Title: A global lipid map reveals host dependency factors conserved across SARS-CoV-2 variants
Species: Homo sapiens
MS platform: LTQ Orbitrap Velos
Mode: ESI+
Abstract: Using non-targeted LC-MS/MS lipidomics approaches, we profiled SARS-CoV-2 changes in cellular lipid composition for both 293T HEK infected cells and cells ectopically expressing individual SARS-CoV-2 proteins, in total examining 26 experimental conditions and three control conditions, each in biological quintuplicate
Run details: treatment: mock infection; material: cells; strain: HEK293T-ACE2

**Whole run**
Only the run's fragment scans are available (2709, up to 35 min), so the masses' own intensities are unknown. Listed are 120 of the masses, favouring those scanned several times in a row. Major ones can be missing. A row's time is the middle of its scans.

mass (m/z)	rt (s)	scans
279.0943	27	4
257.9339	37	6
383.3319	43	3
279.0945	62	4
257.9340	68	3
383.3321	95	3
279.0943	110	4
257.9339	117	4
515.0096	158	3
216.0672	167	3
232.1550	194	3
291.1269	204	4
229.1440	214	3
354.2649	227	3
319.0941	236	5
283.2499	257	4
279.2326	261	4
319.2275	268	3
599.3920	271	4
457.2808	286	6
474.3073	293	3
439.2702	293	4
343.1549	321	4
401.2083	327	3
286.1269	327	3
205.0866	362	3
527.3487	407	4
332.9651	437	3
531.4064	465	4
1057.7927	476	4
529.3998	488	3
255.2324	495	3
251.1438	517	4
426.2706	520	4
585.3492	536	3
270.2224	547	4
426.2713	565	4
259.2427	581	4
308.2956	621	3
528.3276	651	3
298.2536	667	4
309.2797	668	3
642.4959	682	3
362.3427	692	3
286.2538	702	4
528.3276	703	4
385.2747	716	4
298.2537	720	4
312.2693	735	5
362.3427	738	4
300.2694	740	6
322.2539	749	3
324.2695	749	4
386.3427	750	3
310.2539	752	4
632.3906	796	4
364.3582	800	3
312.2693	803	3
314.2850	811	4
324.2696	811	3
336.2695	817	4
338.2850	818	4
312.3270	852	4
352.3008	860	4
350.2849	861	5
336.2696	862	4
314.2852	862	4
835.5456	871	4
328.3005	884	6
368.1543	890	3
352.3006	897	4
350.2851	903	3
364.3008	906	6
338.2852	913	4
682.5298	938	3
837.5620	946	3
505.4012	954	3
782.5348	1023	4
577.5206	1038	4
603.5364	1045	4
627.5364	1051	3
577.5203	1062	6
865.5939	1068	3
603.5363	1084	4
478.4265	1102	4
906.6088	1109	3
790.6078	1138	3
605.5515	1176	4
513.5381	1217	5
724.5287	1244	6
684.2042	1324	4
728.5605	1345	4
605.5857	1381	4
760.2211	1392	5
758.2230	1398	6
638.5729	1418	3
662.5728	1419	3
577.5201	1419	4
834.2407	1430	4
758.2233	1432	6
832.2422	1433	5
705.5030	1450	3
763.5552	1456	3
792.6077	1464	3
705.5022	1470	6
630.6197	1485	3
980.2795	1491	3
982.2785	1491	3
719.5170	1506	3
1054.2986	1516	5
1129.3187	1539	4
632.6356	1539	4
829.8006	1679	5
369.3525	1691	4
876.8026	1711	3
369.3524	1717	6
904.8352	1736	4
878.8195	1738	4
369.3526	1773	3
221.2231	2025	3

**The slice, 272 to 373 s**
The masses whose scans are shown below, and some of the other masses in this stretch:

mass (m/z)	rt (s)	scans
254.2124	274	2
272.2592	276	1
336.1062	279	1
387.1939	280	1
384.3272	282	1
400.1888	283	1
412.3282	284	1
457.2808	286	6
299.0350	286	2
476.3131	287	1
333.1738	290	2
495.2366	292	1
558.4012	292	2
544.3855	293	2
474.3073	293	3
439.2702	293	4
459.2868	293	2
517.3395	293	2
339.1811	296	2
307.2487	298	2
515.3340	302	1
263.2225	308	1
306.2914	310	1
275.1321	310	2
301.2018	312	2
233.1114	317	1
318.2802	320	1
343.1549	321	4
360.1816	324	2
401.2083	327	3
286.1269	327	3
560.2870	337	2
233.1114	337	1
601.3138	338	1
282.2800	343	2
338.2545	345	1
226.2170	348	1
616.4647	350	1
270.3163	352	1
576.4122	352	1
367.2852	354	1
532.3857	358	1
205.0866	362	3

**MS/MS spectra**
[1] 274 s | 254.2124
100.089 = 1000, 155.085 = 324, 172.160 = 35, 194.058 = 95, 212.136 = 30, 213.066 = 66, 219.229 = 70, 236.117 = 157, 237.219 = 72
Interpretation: Ion formula probably C15H28NO2+.

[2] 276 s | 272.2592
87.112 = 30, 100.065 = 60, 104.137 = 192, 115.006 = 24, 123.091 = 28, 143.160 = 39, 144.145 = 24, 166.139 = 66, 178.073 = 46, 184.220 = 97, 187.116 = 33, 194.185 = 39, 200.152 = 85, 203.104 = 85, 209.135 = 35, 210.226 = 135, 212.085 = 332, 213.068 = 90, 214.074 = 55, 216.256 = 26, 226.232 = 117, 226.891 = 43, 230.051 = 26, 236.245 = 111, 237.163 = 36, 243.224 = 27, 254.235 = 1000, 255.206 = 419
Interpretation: Ion formula probably C16H34NO2+. Some main peaks are unassigned, so the spectrum may be mixed.

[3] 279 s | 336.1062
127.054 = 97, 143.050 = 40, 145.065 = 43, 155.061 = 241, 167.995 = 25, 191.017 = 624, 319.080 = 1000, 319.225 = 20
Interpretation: Likely formula C20H14O2S ([M+NH4]+, ion C20H18NO2S+). Class: Naphthalenes.
Peaks: m/z 127.054 C10H7+; m/z 145.065 C10H9O+ (loss of C10H9NOS); m/z 191.017 C10H7O2S+ (loss of C10H11N); m/z 319.080 C20H15O2S+ (loss of NH3)
Ranked candidates for C20H14O2S [M+NH4]+: 2-naphthalen-2-ylsulfonylnaphthalene, O=S(=O)(c1ccc2ccccc2c1)c1ccc2ccccc2c1: 0.32; 1-naphthalen-1-ylsulfonylnaphthalene, O=S(=O)(c1cccc2ccccc12)c1cccc2ccccc12: 0.05; 2-naphthalen-1-ylsulfonylnaphthalene, O=S(=O)(c1ccc2ccccc2c1)c1cccc2ccccc12: 0.05; something else: 0.58

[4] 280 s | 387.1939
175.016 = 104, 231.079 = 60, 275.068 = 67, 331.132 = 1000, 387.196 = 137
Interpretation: Losses from the precursor: C4H8 to 331.132. Tentative formulas, best first: C19H32O6P+ 0.51. If right, neutral C19H31O6P, [M+H]+. Assuming C19H32O6P+: assigned ions: 331.132 C15H24O6P+, 275.068 C11H16O6P+, 231.079 C10H16O4P+, 175.016 C6H8O4P+. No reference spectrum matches.

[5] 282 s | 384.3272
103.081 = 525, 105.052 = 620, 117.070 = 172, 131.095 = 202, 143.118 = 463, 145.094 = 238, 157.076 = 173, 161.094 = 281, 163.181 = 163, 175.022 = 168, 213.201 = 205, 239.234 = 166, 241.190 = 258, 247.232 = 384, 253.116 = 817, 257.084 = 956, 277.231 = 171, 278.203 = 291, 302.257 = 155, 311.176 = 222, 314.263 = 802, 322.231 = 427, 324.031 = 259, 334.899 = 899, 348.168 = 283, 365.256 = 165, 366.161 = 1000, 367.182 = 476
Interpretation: By mass alone: 157.076 C10H9N2+, 143.118 C7H15N2O+, 117.070 C9H9+. Formula: undetermined. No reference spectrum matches.

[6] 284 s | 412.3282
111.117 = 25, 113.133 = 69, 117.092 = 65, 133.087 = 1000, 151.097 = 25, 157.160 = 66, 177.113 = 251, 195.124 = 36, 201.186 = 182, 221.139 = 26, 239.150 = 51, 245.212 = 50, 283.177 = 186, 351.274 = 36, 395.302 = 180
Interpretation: [M+NH4]+ of C20H42O7; best candidate, uncertain: CCCCCCCCOCCOCCOCCOCCOCCOCCO.
Peaks: m/z 113.133 C8H17+; m/z 117.092 C6H13O2+; m/z 133.087 C6H13O3+; m/z 157.160 C10H21O+; m/z 177.113 C8H17O4+; m/z 201.186 C12H25O2+; m/z 239.150 C10H23O6+ (loss of C10H23NO); m/z 283.177 C12H27O7+ (loss of C8H19N); m/z 395.302 C20H43O7+ (loss of NH3)
Ranked candidates for C20H42O7 [M+NH4]+: CCCCCCCCOCCOCCOCCOCCOCCOCCO: 0.54; something else: 0.46

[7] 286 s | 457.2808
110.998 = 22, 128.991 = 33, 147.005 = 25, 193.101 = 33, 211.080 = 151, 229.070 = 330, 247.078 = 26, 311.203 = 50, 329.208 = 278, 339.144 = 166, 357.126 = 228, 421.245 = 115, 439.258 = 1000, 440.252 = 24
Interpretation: Ion formula probably C24H41O8+. This scan alone may not settle the call. Some main peaks are unassigned, so the spectrum may be mixed.

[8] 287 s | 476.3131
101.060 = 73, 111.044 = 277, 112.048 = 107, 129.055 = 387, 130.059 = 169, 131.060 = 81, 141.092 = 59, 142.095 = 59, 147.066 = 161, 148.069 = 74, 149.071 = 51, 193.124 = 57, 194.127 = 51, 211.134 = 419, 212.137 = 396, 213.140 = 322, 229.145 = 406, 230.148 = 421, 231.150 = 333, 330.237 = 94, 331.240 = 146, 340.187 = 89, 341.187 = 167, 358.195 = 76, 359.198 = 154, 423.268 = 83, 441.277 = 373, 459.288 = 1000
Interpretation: Losses from the precursor: NH3 to 459.288, H2O + NH3 to 441.277. By mass alone: 147.066 C6H11O4+, 141.092 C8H13O2+, 129.055 C6H9O3+, 111.044 C6H7O2+, 101.060 C5H9O2+. Formula: undetermined. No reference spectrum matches.

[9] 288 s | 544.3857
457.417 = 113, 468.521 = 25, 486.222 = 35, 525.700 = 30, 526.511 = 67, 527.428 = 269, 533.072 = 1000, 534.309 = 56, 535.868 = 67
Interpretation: Ion formula probably C29H54NO8+. This scan alone may not settle the call. Some main peaks are unassigned, so the spectrum may be mixed.

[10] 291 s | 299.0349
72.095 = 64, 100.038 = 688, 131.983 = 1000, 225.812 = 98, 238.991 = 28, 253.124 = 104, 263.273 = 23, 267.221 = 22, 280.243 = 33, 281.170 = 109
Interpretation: Tentative formulas, best first: C11H9ClFN4O3+ 0.13. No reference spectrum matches.

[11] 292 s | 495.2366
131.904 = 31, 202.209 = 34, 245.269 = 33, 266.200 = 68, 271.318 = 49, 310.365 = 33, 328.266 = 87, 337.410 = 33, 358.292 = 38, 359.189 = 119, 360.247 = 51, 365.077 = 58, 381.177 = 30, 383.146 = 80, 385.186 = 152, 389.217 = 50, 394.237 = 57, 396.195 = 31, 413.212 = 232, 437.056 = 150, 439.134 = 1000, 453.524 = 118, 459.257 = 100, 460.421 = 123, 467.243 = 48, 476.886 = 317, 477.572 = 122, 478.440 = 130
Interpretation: Ion formula C24H40KO8+; adduct and structure open. Another ion of the same compound would help confirm this.

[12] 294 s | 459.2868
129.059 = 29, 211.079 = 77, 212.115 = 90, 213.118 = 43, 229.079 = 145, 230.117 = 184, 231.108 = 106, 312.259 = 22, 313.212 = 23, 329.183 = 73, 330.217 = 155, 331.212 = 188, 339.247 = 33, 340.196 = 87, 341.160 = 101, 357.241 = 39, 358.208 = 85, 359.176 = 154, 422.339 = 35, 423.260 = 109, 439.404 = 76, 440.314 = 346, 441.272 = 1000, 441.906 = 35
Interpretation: Ion formula probably C24H41O8+. The selected precursor is its M+2 isotope peak.

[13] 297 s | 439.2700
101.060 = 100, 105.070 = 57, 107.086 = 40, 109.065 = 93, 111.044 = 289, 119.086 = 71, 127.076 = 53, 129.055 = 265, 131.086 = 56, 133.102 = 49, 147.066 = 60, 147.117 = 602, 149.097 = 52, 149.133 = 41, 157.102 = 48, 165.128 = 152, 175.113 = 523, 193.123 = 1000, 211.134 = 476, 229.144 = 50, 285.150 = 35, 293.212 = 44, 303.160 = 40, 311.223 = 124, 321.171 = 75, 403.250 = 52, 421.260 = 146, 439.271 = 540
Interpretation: Ion formula C24H39O7+; adduct and structure open.
Peaks: m/z 101.060 C5H9O2+; m/z 105.070 C8H9+; m/z 109.065 C7H9O+; m/z 111.044 C6H7O2+; m/z 119.086 C9H11+; m/z 127.076 C7H11O2+; m/z 129.055 C6H9O3+; m/z 131.086 C10H11+; m/z 133.102 C10H13+; m/z 147.066 C6H11O4+; m/z 147.117 C11H15+; m/z 149.097 C10H13O+; m/z 149.133 C11H17+; m/z 157.102 C12H13+; m/z 165.128 C11H17O+; m/z 175.113 C12H15O+; m/z 193.123 C12H17O2+; m/z 211.134 C12H19O3+; m/z 229.144 C12H21O4+; m/z 293.212 C18H29O3+ (loss of C6H10O4); m/z 311.223 C18H31O4+ (loss of C6H8O3); m/z 321.171 C18H25O5+ (loss of C6H14O2); m/z 403.250 C24H35O5+ (loss of 2 H2O); m/z 421.260 C24H37O6+ (loss of H2O); m/z 439.271 C24H39O7+ (precursor)

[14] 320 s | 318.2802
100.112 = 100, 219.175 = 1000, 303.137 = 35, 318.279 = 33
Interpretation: Ion formula C21H36NO+; adduct and structure open.
Peaks: m/z 100.112 C6H14N+; m/z 219.175 C15H23O+ (loss of C6H13N); m/z 318.279 C21H36NO+ (precursor)

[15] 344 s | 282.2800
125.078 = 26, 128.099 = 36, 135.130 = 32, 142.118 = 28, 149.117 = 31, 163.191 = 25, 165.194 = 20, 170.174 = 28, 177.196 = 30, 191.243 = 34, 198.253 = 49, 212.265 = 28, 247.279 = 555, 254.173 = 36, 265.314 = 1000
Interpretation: Ion formula C18H36NO+; adduct and structure open. This scan alone may not settle the call. Some main peaks are unassigned, so the spectrum may be mixed.

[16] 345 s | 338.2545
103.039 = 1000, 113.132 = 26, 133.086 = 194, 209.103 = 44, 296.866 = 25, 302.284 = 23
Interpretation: Likely formula C16H32O6 ([M+NH4]+, ion C16H36NO6+).
Peaks: m/z 103.039 C4H7O3+; m/z 133.086 C6H13O3+; m/z 209.103 C8H17O6+ (loss of C8H19N)

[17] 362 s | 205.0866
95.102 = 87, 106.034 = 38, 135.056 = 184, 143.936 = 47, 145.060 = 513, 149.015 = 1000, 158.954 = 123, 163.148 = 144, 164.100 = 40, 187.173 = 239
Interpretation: Ion formula probably C12H13O3+. This scan alone may not settle the call. Some main peaks are unassigned, so the spectrum may be mixed.

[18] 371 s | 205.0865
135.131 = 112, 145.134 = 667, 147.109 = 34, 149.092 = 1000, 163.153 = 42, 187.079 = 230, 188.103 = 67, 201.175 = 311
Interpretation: Ion formula probably C12H13O3+. This scan alone may not settle the call. Some main peaks are unassigned, so the spectrum may be mixed.

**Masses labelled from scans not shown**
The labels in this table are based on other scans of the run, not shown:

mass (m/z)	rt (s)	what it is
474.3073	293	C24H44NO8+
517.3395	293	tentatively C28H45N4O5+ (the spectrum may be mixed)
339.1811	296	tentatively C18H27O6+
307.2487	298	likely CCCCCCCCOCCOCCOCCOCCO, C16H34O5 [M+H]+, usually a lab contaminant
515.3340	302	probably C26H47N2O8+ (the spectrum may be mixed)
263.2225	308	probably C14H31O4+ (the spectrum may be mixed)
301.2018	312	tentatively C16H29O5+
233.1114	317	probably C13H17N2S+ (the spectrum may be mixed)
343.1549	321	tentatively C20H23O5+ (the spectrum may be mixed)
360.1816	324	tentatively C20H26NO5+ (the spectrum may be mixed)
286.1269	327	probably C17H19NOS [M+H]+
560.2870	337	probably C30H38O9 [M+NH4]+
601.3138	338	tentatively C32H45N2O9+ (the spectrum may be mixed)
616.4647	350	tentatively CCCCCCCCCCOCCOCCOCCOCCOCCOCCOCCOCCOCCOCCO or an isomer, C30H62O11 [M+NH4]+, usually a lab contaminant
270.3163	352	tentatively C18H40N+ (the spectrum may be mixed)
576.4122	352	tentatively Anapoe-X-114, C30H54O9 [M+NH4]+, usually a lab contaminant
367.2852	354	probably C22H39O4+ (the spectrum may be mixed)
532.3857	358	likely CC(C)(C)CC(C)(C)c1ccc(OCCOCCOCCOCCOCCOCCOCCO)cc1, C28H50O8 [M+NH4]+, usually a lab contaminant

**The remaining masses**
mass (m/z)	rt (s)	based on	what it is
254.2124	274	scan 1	tentatively C15H28NO2+
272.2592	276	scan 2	tentatively C16H34NO2+ (the spectrum may be mixed)
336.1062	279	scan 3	probably C20H14O2S [M+NH4]+
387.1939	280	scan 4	unassigned
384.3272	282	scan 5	unassigned
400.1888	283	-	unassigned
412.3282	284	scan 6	tentatively CCCCCCCCOCCOCCOCCOCCOCCOCCO, C20H42O7 [M+NH4]+, usually a lab contaminant
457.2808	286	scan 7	tentatively C24H41O8+ (the spectrum may be mixed)
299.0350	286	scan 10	unassigned
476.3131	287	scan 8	unassigned
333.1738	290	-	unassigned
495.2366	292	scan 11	probably C24H40KO8+
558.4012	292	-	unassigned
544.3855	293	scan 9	tentatively C29H54NO8+ (the spectrum may be mixed)
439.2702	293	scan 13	C24H39O7+
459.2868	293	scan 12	perhaps an isotope peak of C24H41O8+
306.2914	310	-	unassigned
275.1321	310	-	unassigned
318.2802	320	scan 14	C21H36NO+
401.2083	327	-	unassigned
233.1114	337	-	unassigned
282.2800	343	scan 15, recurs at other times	probably C18H36NO+ (the spectrum may be mixed) (perhaps background, or a peak's tail)
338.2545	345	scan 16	probably C16H32O6 [M+NH4]+
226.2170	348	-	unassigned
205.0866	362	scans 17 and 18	tentatively C12H13O3+ (the spectrum may be mixed)